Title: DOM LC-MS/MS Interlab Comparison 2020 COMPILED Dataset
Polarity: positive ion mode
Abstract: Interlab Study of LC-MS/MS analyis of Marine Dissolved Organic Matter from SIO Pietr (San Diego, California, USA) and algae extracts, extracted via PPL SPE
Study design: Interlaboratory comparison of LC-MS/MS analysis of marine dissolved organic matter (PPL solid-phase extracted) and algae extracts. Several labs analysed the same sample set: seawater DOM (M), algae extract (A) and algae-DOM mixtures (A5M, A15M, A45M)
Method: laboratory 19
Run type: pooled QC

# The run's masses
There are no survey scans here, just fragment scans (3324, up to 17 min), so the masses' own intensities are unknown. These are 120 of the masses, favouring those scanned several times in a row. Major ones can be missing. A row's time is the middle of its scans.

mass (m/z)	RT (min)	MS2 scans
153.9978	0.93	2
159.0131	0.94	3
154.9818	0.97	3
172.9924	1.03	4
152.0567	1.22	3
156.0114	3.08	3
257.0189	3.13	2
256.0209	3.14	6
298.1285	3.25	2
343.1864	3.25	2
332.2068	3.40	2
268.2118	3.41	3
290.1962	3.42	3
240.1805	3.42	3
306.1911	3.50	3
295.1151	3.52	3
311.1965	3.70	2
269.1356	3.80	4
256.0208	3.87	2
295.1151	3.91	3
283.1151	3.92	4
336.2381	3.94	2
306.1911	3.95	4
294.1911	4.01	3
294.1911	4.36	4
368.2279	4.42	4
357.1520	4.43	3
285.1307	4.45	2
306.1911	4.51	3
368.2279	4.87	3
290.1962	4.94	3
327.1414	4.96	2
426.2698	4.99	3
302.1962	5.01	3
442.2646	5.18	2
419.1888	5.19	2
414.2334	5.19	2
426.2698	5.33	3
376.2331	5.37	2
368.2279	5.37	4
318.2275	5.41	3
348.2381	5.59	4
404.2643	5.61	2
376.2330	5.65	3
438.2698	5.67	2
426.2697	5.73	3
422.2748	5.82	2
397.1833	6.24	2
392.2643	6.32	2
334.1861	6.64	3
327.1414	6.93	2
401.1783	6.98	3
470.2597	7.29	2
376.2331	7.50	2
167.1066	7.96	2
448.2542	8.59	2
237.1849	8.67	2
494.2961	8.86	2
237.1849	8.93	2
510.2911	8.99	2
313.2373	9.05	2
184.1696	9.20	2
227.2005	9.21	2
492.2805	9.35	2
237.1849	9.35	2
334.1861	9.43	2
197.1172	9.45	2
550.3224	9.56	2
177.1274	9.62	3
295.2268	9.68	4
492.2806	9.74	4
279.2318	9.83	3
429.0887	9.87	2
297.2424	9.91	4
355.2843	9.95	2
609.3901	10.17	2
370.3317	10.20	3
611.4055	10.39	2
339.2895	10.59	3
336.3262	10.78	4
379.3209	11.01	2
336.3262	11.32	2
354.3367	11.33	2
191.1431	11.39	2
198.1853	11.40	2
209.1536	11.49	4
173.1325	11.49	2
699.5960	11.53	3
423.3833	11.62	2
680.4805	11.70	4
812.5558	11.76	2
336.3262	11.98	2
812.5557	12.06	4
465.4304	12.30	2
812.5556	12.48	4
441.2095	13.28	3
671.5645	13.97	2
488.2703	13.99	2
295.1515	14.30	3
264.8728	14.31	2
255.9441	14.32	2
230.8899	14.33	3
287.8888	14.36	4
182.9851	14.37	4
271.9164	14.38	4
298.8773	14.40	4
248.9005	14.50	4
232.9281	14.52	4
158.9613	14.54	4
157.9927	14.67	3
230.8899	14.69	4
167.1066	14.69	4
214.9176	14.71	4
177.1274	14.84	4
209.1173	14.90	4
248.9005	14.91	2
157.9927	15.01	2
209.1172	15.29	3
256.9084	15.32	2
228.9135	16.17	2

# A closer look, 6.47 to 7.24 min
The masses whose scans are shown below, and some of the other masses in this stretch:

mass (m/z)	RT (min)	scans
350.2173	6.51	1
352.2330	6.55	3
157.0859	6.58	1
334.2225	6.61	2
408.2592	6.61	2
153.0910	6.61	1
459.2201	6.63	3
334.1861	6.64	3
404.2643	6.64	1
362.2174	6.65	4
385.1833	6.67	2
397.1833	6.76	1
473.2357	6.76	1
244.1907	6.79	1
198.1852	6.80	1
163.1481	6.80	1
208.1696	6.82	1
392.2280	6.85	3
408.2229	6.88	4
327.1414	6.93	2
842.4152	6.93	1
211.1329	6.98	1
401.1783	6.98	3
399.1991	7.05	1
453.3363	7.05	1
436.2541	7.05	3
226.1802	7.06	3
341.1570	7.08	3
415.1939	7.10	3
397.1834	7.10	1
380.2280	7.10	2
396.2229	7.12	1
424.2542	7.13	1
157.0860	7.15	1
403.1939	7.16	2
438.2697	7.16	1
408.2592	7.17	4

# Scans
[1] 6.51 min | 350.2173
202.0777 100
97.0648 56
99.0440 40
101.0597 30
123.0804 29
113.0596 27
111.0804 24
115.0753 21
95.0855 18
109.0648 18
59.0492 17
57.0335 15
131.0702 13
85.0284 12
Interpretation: Likely formula C16H28O7 ([M+NH4]+, ion C16H32NO7+).
Fragment ions:
- 57.0335 = C3H5O+
- 59.0492 = C3H7O+
- 85.0284 = C4H5O2+
- 95.0855 = C7H11+
- 97.0648 = C6H9O+
- 99.0440 = C5H7O2+
- 101.0597 = C5H9O2+
- 109.0648 = C7H9O+
- 111.0804 = C7H11O+
- 113.0596 = C6H9O2+
- 115.0753 = C6H11O2+
- 131.0702 = C6H11O3+

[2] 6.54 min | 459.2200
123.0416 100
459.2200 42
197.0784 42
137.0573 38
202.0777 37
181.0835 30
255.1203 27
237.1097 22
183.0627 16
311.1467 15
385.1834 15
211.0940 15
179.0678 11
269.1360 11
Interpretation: Likely formula C20H36O10 ([M+Na]+, ion C20H36NaO10+).
Fragment ions:
- 137.0573 = C6H10NaO2+
- 179.0678 = C8H12NaO3+
- 181.0835 = C8H14NaO3+
- 183.0627 = C7H12NaO4+
- 197.0784 = C8H14NaO4+
- 211.0940 = C9H16NaO4+
- 237.1097 = C11H18NaO4+
- 255.1203 = C11H20NaO5+
- 269.1360 = C12H22NaO5+
- 311.1467 = C14H24NaO6+
- 385.1834 = C17H30NaO8+ loss of C3H6O2
- 459.2200 = C20H36NaO10+ precursor

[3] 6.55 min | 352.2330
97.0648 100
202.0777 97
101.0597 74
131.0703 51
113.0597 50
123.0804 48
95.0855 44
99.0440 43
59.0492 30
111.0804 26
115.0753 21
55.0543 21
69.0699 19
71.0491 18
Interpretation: Likely formula C16H30O7 ([M+NH4]+, ion C16H34NO7+). Likely class: Organooxygen compounds.
Fragment ions:
- 55.0543 = C4H7+
- 59.0492 = C3H7O+
- 69.0699 = C5H9+
- 71.0491 = C4H7O+
- 95.0855 = C7H11+
- 97.0648 = C6H9O+
- 99.0440 = C5H7O2+
- 101.0597 = C5H9O2+
- 111.0804 = C7H11O+
- 113.0597 = C6H9O2+
- 115.0753 = C6H11O2+
- 131.0703 = C6H11O3+

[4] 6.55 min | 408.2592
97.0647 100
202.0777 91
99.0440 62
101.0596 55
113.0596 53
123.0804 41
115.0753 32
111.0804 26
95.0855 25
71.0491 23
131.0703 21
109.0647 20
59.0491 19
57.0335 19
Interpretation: Likely formula C19H34O8 ([M+NH4]+, ion C19H38NO8+).
Fragment ions:
- 57.0335 = C3H5O+
- 59.0491 = C3H7O+
- 71.0491 = C4H7O+
- 95.0855 = C7H11+
- 97.0647 = C6H9O+
- 99.0440 = C5H7O2+
- 101.0596 = C5H9O2+
- 109.0647 = C7H9O+
- 111.0804 = C7H11O+
- 113.0596 = C6H9O2+
- 115.0753 = C6H11O2+
- 131.0703 = C6H11O3+

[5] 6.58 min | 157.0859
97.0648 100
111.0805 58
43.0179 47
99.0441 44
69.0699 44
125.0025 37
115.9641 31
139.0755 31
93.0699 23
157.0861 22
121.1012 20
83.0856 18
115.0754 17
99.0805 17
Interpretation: Ion formula C8H13O3+; adduct and structure open.
Fragment ions:
- 43.0179 = C2H3O+
- 69.0699 = C5H9+ loss of C3H4O3
- 83.0856 = C6H11+ loss of C2H2O3
- 93.0699 = C7H9+ loss of CH2O2 + H2O
- 97.0648 = C6H9O+ loss of C2H4O2
- 99.0441 = C5H7O2+ loss of C3H6O
- 99.0805 = C6H11O+ loss of C2H2O2
- 111.0805 = C7H11O+ loss of CH2O2
- 115.0754 = C6H11O2+ loss of C2H2O
- 139.0755 = C8H11O2+ loss of H2O
- 157.0861 = C8H13O3+ precursor

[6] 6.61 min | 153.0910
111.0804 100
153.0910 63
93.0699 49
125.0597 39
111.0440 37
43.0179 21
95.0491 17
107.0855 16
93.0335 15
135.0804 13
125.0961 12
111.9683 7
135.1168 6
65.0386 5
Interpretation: Ion formula C9H13O2+; adduct and structure open.
Fragment ions:
- 43.0179 = C2H3O+
- 65.0386 = C5H5+ loss of C4H8O2
- 93.0335 = C6H5O+ loss of C3H8O
- 93.0699 = C7H9+ loss of C2H4O2
- 95.0491 = C6H7O+ loss of C3H6O
- 107.0855 = C8H11+ loss of CH2O2
- 111.0440 = C6H7O2+ loss of C3H6
- 111.0804 = C7H11O+ loss of C2H2O
- 125.0597 = C7H9O2+ loss of C2H4
- 135.0804 = C9H11O+ loss of H2O
- 153.0910 = C9H13O2+ precursor

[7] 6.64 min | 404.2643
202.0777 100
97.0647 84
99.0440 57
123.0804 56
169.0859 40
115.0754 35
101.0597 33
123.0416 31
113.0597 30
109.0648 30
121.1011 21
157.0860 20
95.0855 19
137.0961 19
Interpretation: Ion formula probably C20H38NO7+.
Fragment ions:
- 95.0855 = C7H11+
- 97.0647 = C6H9O+
- 99.0440 = C5H7O2+
- 101.0597 = C5H9O2+
- 109.0648 = C7H9O+
- 113.0597 = C6H9O2+
- 115.0754 = C6H11O2+
- 157.0860 = C8H13O3+
- 169.0859 = C9H13O3+

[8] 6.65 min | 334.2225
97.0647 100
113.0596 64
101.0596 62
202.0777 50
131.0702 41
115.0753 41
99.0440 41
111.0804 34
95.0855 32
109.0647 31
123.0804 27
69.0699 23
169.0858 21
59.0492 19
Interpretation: Likely formula C16H28O6 ([M+NH4]+, ion C16H32NO6+).
Fragment ions:
- 59.0492 = C3H7O+
- 69.0699 = C5H9+
- 95.0855 = C7H11+
- 97.0647 = C6H9O+
- 99.0440 = C5H7O2+
- 101.0596 = C5H9O2+
- 109.0647 = C7H9O+
- 111.0804 = C7H11O+
- 113.0596 = C6H9O2+
- 115.0753 = C6H11O2+
- 131.0702 = C6H11O3+
- 169.0858 = C9H13O3+

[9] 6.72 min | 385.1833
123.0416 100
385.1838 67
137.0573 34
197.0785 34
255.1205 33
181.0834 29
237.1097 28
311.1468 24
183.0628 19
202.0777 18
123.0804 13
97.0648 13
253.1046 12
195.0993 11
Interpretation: Ion formula probably C17H30NaO8+.
Fragment ions:
- 97.0648 = C6H9O+
- 137.0573 = C6H10NaO2+
- 181.0834 = C8H14NaO3+
- 183.0628 = C7H12NaO4+
- 195.0993 = C9H16NaO3+
- 197.0785 = C8H14NaO4+
- 237.1097 = C11H18NaO4+
- 253.1046 = C11H18NaO5+
- 255.1205 = C11H20NaO5+
- 311.1468 = C14H24NaO6+ loss of C3H6O2
- 385.1838 = C17H30NaO8+ precursor

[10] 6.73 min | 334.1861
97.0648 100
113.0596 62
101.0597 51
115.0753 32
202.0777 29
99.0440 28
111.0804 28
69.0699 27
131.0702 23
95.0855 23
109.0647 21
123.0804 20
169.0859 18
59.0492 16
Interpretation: Likely formula C15H24O7 ([M+NH4]+, ion C15H28NO7+).
Fragment ions:
- 59.0492 = C3H7O+
- 69.0699 = C5H9+
- 95.0855 = C7H11+
- 97.0648 = C6H9O+
- 99.0440 = C5H7O2+
- 101.0597 = C5H9O2+
- 109.0647 = C7H9O+
- 111.0804 = C7H11O+
- 113.0596 = C6H9O2+
- 115.0753 = C6H11O2+
- 131.0702 = C6H11O3+
- 169.0859 = C9H13O3+

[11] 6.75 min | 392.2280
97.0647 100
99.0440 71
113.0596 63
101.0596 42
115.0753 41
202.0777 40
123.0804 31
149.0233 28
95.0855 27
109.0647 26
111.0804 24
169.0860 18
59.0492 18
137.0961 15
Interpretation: Likely formula C18H30O8 ([M+NH4]+, ion C18H34NO8+).
Fragment ions:
- 59.0492 = C3H7O+
- 95.0855 = C7H11+
- 97.0647 = C6H9O+
- 99.0440 = C5H7O2+
- 101.0596 = C5H9O2+
- 109.0647 = C7H9O+
- 111.0804 = C7H11O+
- 113.0596 = C6H9O2+
- 115.0753 = C6H11O2+
- 149.0233 = C8H5O3+
- 169.0860 = C9H13O3+
Ranked candidates for C18H30O8 [M+NH4]+:
- CC(OCC1CO1)C(OCC1CO1)C(OCC1CO1)C(C)OCC1CO1, p=0.07
- C(OCC(COCC1CO1)C(COCC1CO1)COCC1CO1)C1CO1, p=0.04
- not listed, p=0.89

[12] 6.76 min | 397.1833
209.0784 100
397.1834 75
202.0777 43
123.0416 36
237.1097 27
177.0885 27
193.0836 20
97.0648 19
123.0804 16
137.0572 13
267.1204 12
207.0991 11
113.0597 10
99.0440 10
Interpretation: Ion formula probably C18H30NaO8+.
Fragment ions:
- 97.0648 = C6H9O+
- 99.0440 = C5H7O2+
- 113.0597 = C6H9O2+
- 137.0572 = C6H10NaO2+
- 177.0885 = C9H14NaO2+
- 193.0836 = C9H14NaO3+
- 207.0991 = C10H16NaO3+
- 209.0784 = C9H14NaO4+
- 237.1097 = C11H18NaO4+
- 267.1204 = C12H20NaO5+
- 397.1834 = C18H30NaO8+ precursor

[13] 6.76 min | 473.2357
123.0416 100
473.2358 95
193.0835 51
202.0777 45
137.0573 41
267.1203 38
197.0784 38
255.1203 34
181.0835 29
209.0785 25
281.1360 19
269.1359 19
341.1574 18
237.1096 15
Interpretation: Candidate ion formulas, none certain: C21H38NaO10+ 0.34. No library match.

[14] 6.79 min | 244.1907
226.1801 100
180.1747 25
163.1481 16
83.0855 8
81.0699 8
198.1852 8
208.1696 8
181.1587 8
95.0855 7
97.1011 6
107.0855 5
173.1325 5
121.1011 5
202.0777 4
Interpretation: Likely formula C13H25NO3 ([M+H]+, ion C13H26NO3+). Likely class: Fatty Acyls.
Fragment ions:
- 81.0699 = C6H9+
- 83.0855 = C6H11+
- 95.0855 = C7H11+
- 97.1011 = C7H13+
- 107.0855 = C8H11+
- 163.1481 = C12H19+
- 173.1325 = C13H17+
- 180.1747 = C12H22N+ loss of CH2O2 + H2O
- 181.1587 = C12H21O+ loss of CH5NO2
- 198.1852 = C12H24NO+ loss of CH2O2
- 208.1696 = C13H22NO+ loss of 2 H2O
- 226.1801 = C13H24NO2+ loss of H2O
Ranked candidates for C13H25NO3 [M+H]+:
- 13-amino-13-oxotridecanoic acid, NC(=O)CCCCCCCCCCCC(=O)O (in silico), p=0.21
- not listed, p=0.79

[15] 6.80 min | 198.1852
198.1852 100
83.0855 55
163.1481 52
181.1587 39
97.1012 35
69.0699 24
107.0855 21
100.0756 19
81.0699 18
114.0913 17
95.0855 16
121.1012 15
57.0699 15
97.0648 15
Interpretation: Ion formula C12H24NO+; adduct and structure open.
Fragment ions:
- 57.0699 = C4H9+
- 69.0699 = C5H9+
- 81.0699 = C6H9+
- 83.0855 = C6H11+
- 95.0855 = C7H11+
- 97.0648 = C6H9O+
- 97.1012 = C7H13+
- 100.0756 = C5H10NO+ loss of C7H14
- 107.0855 = C8H11+
- 114.0913 = C6H12NO+ loss of C6H12
- 163.1481 = C12H19+ loss of H2O + NH3
- 181.1587 = C12H21O+ loss of NH3
- 198.1852 = C12H24NO+ precursor

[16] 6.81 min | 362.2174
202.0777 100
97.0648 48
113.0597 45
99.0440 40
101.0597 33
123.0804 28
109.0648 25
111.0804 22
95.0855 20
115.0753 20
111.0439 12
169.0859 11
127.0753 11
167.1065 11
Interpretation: Likely formula C17H28O7 ([M+NH4]+, ion C17H32NO7+). This scan alone may not settle the call.
Fragment ions:
- 95.0855 = C7H11+
- 97.0648 = C6H9O+
- 99.0440 = C5H7O2+
- 101.0597 = C5H9O2+
- 109.0648 = C7H9O+
- 111.0439 = C6H7O2+
- 111.0804 = C7H11O+
- 113.0597 = C6H9O2+
- 115.0753 = C6H11O2+
- 127.0753 = C7H11O2+
- 167.1065 = C10H15O2+
- 169.0859 = C9H13O3+

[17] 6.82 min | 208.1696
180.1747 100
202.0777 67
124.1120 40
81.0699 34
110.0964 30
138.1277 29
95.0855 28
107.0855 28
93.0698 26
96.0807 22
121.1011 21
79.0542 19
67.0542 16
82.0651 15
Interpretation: Appears at about the same time as scan 14, and together they fit one molecule, C13H25NO3, as [M+H]+ there and [M+H-2H2O]+ here. That would make the ion C13H22NO+.
Fragment ions:
- 67.0542 = C5H7+
- 79.0542 = C6H7+
- 81.0699 = C6H9+
- 82.0651 = C5H8N+
- 93.0698 = C7H9+
- 95.0855 = C7H11+
- 96.0807 = C6H10N+
- 107.0855 = C8H11+
- 110.0964 = C7H12N+ loss of C6H10O
- 124.1120 = C8H14N+ loss of C5H8O
- 138.1277 = C9H16N+ loss of C4H6O
- 180.1747 = C12H22N+ loss of CO

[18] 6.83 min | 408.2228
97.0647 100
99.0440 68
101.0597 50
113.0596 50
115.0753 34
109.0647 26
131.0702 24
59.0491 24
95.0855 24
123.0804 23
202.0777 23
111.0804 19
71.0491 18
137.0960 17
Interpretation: Likely formula C18H30O9 ([M+NH4]+, ion C18H34NO9+).
Fragment ions:
- 59.0491 = C3H7O+
- 71.0491 = C4H7O+
- 95.0855 = C7H11+
- 97.0647 = C6H9O+
- 99.0440 = C5H7O2+
- 101.0597 = C5H9O2+
- 109.0647 = C7H9O+
- 111.0804 = C7H11O+
- 113.0596 = C6H9O2+
- 115.0753 = C6H11O2+
- 131.0702 = C6H11O3+

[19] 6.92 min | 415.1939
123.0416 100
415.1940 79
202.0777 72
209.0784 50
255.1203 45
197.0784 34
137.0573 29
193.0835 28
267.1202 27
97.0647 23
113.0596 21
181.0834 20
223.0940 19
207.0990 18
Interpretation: Likely formula C18H32O9 ([M+Na]+, ion C18H32NaO9+).
Fragment ions:
- 97.0647 = C6H9O+
- 113.0596 = C6H9O2+
- 137.0573 = C6H10NaO2+
- 181.0834 = C8H14NaO3+
- 193.0835 = C9H14NaO3+
- 197.0784 = C8H14NaO4+
- 207.0990 = C10H16NaO3+
- 209.0784 = C9H14NaO4+
- 223.0940 = C10H16NaO4+
- 255.1203 = C11H20NaO5+
- 267.1202 = C12H20NaO5+
- 415.1940 = C18H32NaO9+ precursor

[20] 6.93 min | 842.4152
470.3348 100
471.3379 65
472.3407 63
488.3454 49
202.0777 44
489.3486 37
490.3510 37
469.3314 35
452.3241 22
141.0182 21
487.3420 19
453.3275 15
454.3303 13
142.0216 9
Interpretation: Fragments with one fitting formula: 141.0182 C6H5O4+. Formula: undetermined. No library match.

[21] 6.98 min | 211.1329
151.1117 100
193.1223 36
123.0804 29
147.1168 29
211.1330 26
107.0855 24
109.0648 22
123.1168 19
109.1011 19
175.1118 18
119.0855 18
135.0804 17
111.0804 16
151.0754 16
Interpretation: Precursor loses H2O to 193.1223, 2 H2O to 175.1118, C2H4O2 to 151.1117, CH2O2 + H2O to 147.1168. Fragments with one fitting formula: 151.1117 C10H15O+, 151.0754 C9H11O2+, 147.1168 C11H15+, 135.0804 C9H11O+, 119.0855 C9H11+, 111.0804 C7H11O+, 109.1011 C8H13+, 109.0648 C7H9O+, 107.0855 C8H11+. Formula: undetermined. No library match.

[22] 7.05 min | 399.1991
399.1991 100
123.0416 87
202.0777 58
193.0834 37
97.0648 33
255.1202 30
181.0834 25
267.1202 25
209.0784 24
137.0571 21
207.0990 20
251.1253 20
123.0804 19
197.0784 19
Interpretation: Likely formula C18H32O8 ([M+Na]+, ion C18H32NaO8+).
Fragment ions:
- 97.0648 = C6H9O+
- 137.0571 = C6H10NaO2+
- 181.0834 = C8H14NaO3+
- 193.0834 = C9H14NaO3+
- 197.0784 = C8H14NaO4+
- 207.0990 = C10H16NaO3+
- 209.0784 = C9H14NaO4+
- 251.1253 = C12H20NaO4+
- 255.1202 = C11H20NaO5+
- 267.1202 = C12H20NaO5+
- 399.1991 = C18H32NaO8+ precursor

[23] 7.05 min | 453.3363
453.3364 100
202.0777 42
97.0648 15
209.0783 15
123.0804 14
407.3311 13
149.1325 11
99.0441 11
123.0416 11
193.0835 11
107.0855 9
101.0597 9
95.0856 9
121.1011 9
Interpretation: Likely formula C30H44O3 ([M+H]+, ion C30H45O3+).
Fragment ions:
- 95.0856 = C7H11+
- 97.0648 = C6H9O+
- 99.0441 = C5H7O2+
- 101.0597 = C5H9O2+
- 107.0855 = C8H11+
- 149.1325 = C11H17+
- 407.3311 = C29H43O+ loss of CH2O2
- 453.3364 = C30H45O3+ precursor
Ranked candidates:
- 11-Keto-beta-boswellic acid, CC1CCC2(C)CCC3(C)C(=CC(=O)C4C5(C)CCC(O)C(C)(C(=O)O)C5CCC43C)C2C1C as [M+H-H2O]+, p=0.07
- CC(C)=C1CCC2(C)C1CCC1(C)C2C(=O)C=C2C3CC(C)(C(=O)O)CCC3(C)CCC21C as [M+H]+, p=0.04
- not listed, p=0.89

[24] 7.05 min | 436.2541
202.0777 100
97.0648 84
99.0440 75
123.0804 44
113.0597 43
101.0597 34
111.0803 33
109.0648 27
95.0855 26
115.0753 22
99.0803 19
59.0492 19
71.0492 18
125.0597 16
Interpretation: Likely formula C20H34O9 ([M+NH4]+, ion C20H38NO9+).
Fragment ions:
- 59.0492 = C3H7O+
- 71.0492 = C4H7O+
- 95.0855 = C7H11+
- 97.0648 = C6H9O+
- 99.0440 = C5H7O2+
- 99.0803 = C6H11O+
- 101.0597 = C5H9O2+
- 109.0648 = C7H9O+
- 111.0803 = C7H11O+
- 113.0597 = C6H9O2+
- 115.0753 = C6H11O2+
- 125.0597 = C7H9O2+

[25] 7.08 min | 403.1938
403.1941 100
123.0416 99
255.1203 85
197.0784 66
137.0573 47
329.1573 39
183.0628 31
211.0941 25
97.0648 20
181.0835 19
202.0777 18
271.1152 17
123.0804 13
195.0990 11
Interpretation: Ion formula probably C17H32NaO9+.
Fragment ions:
- 97.0648 = C6H9O+
- 137.0573 = C6H10NaO2+
- 181.0835 = C8H14NaO3+
- 183.0628 = C7H12NaO4+
- 195.0990 = C9H16NaO3+
- 197.0784 = C8H14NaO4+
- 211.0941 = C9H16NaO4+
- 255.1203 = C11H20NaO5+
- 271.1152 = C11H20NaO6+
- 329.1573 = C14H26NaO7+ loss of C3H6O2
- 403.1941 = C17H32NaO9+ precursor

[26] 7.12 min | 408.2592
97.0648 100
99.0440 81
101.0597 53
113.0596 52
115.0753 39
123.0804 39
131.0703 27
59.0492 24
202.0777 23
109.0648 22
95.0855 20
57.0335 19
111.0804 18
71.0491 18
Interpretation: Likely formula C19H34O8 ([M+NH4]+, ion C19H38NO8+).
Fragment ions:
- 57.0335 = C3H5O+
- 59.0492 = C3H7O+
- 71.0491 = C4H7O+
- 95.0855 = C7H11+
- 97.0648 = C6H9O+
- 99.0440 = C5H7O2+
- 101.0597 = C5H9O2+
- 109.0648 = C7H9O+
- 111.0804 = C7H11O+
- 113.0596 = C6H9O2+
- 115.0753 = C6H11O2+
- 131.0703 = C6H11O3+

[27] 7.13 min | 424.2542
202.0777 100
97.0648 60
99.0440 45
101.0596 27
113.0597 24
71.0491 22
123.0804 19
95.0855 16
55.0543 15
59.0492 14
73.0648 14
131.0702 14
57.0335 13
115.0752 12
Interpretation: Fragments with one fitting formula: 131.0702 C6H11O3+, 115.0752 C6H11O2+, 113.0597 C6H9O2+, 101.0596 C5H9O2+, 99.0440 C5H7O2+, 97.0648 C6H9O+, 95.0855 C7H11+, 73.0648 C4H9O+, 71.0491 C4H7O+, 59.0492 C3H7O+, 57.0335 C3H5O+, 55.0543 C4H7+. Formula: undetermined. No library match.

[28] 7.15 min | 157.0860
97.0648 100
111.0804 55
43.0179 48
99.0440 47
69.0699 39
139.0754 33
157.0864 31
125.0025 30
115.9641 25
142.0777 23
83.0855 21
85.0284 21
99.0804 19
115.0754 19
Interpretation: Ion formula C8H13O3+; adduct and structure open.
Fragment ions:
- 43.0179 = C2H3O+
- 69.0699 = C5H9+ loss of C3H4O3
- 83.0855 = C6H11+ loss of C2H2O3
- 85.0284 = C4H5O2+ loss of C4H8O
- 97.0648 = C6H9O+ loss of C2H4O2
- 99.0440 = C5H7O2+ loss of C3H6O
- 99.0804 = C6H11O+ loss of C2H2O2
- 111.0804 = C7H11O+ loss of CH2O2
- 115.0754 = C6H11O2+ loss of C2H2O
- 139.0754 = C8H11O2+ loss of H2O
- 157.0864 = C8H13O3+ precursor

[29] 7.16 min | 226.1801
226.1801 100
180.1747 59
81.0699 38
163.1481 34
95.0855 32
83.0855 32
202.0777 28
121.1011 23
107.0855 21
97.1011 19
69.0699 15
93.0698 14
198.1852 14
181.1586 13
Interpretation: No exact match. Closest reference: FA 13:1;O2 ([M+H-H2O]+ 227.1642), shifted by -0.9840 (+HN -O). Ion formula C13H24NO2+. The scaffold is a hypothesis.
Fragment ions:
- 69.0699 = C5H9+
- 81.0699 = C6H9+
- 83.0855 = C6H11+
- 93.0698 = C7H9+
- 95.0855 = C7H11+
- 97.1011 = C7H13+
- 107.0855 = C8H11+
- 163.1481 = C12H19+ loss of CH5NO2
- 180.1747 = C12H22N+ loss of CH2O2
- 181.1586 = C12H21O+ loss of CH3NO
- 226.1801 = C13H24NO2+ precursor

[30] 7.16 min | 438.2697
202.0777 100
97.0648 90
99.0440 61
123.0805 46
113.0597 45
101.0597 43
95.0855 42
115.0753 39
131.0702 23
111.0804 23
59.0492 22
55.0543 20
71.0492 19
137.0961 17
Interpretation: Likely formula C20H36O9 ([M+NH4]+, ion C20H40NO9+).
Fragment ions:
- 55.0543 = C4H7+
- 59.0492 = C3H7O+
- 71.0492 = C4H7O+
- 95.0855 = C7H11+
- 97.0648 = C6H9O+
- 99.0440 = C5H7O2+
- 101.0597 = C5H9O2+
- 111.0804 = C7H11O+
- 113.0597 = C6H9O2+
- 115.0753 = C6H11O2+
- 131.0702 = C6H11O3+

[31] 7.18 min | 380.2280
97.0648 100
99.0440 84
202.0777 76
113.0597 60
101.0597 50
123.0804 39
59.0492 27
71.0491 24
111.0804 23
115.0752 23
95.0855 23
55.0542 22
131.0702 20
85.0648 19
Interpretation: Likely formula C17H30O8 ([M+NH4]+, ion C17H34NO8+).
Fragment ions:
- 55.0542 = C4H7+
- 59.0492 = C3H7O+
- 71.0491 = C4H7O+
- 85.0648 = C5H9O+
- 95.0855 = C7H11+
- 97.0648 = C6H9O+
- 99.0440 = C5H7O2+
- 101.0597 = C5H9O2+
- 111.0804 = C7H11O+
- 113.0597 = C6H9O2+
- 115.0752 = C6H11O2+
- 131.0702 = C6H11O3+

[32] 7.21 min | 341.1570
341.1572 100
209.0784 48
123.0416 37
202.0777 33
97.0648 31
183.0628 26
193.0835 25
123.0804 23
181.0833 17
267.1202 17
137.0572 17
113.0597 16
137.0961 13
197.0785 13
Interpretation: Likely formula C15H26O7 ([M+Na]+, ion C15H26NaO7+).
Fragment ions:
- 97.0648 = C6H9O+
- 113.0597 = C6H9O2+
- 137.0572 = C6H10NaO2+
- 181.0833 = C8H14NaO3+
- 183.0628 = C7H12NaO4+
- 193.0835 = C9H14NaO3+
- 197.0785 = C8H14NaO4+
- 209.0784 = C9H14NaO4+
- 267.1202 = C12H20NaO5+ loss of C3H6O2
- 341.1572 = C15H26NaO7+ precursor

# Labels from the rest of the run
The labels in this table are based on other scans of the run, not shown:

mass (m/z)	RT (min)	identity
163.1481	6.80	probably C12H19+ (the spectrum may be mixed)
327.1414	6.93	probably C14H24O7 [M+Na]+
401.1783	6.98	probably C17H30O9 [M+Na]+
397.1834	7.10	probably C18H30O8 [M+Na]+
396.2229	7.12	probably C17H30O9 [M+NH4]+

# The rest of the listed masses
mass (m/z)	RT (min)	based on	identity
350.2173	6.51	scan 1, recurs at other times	probably C16H28O7 [M+NH4]+ (perhaps background, or a peak's tail)
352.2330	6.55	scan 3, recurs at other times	probably C16H30O7 [M+NH4]+ (perhaps background, or a peak's tail)
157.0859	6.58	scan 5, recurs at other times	C8H13O3+ (perhaps background, or a peak's tail)
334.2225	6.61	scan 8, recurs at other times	probably C16H28O6 [M+NH4]+ (perhaps background, or a peak's tail)
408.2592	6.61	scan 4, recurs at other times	probably C19H34O8 [M+NH4]+ (perhaps background, or a peak's tail)
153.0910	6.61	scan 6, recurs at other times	C9H13O2+ (perhaps background, or a peak's tail)
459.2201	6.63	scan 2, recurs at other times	probably C20H36O10 [M+Na]+ (perhaps background, or a peak's tail)
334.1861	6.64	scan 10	probably C15H24O7 [M+NH4]+
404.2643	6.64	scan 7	tentatively C20H38NO7+
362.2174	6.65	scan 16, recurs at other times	probably C17H28O7 [M+NH4]+ (perhaps background, or a peak's tail)
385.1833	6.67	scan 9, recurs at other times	tentatively C17H30NaO8+ (perhaps background, or a peak's tail)
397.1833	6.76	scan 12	tentatively C18H30NaO8+
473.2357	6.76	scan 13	not assigned
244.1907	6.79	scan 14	probably C13H25NO3 [M+H]+
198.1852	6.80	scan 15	C12H24NO+
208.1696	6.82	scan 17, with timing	probably [M+H-2H2O]+ of the molecule that gives 244.1907 (C13H25NO3)
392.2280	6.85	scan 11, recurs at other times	probably C18H30O8 [M+NH4]+ (perhaps background, or a peak's tail)
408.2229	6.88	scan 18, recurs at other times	probably C18H30O9 [M+NH4]+ (perhaps background, or a peak's tail)
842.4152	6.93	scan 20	not assigned
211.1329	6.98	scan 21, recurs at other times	not assigned (perhaps background, or a peak's tail)
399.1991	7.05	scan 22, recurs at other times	probably C18H32O8 [M+Na]+ (perhaps background, or a peak's tail)
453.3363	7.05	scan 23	probably C30H44O3 [M+H]+
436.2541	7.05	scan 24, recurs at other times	probably C20H34O9 [M+NH4]+ (perhaps background, or a peak's tail)
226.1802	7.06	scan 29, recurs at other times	C13H24NO2+ (perhaps background, or a peak's tail)
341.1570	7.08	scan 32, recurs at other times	probably C15H26O7 [M+Na]+ (perhaps background, or a peak's tail)
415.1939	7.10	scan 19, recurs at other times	probably C18H32O9 [M+Na]+ (perhaps background, or a peak's tail)
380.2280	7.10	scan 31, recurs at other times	probably C17H30O8 [M+NH4]+ (perhaps background, or a peak's tail)
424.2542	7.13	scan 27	not assigned
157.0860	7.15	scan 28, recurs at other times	C8H13O3+ (perhaps background, or a peak's tail)
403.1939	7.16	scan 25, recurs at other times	tentatively C17H32NaO9+ (perhaps background, or a peak's tail)
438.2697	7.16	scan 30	probably C20H36O9 [M+NH4]+
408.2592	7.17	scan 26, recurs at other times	probably C19H34O8 [M+NH4]+ (perhaps background, or a peak's tail)

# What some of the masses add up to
- At 6.79 min, 2 masses probably come from one molecule, C13H25NO3: 244.1907 [M+H]+ and 208.1696 [M+H-2H2O]+.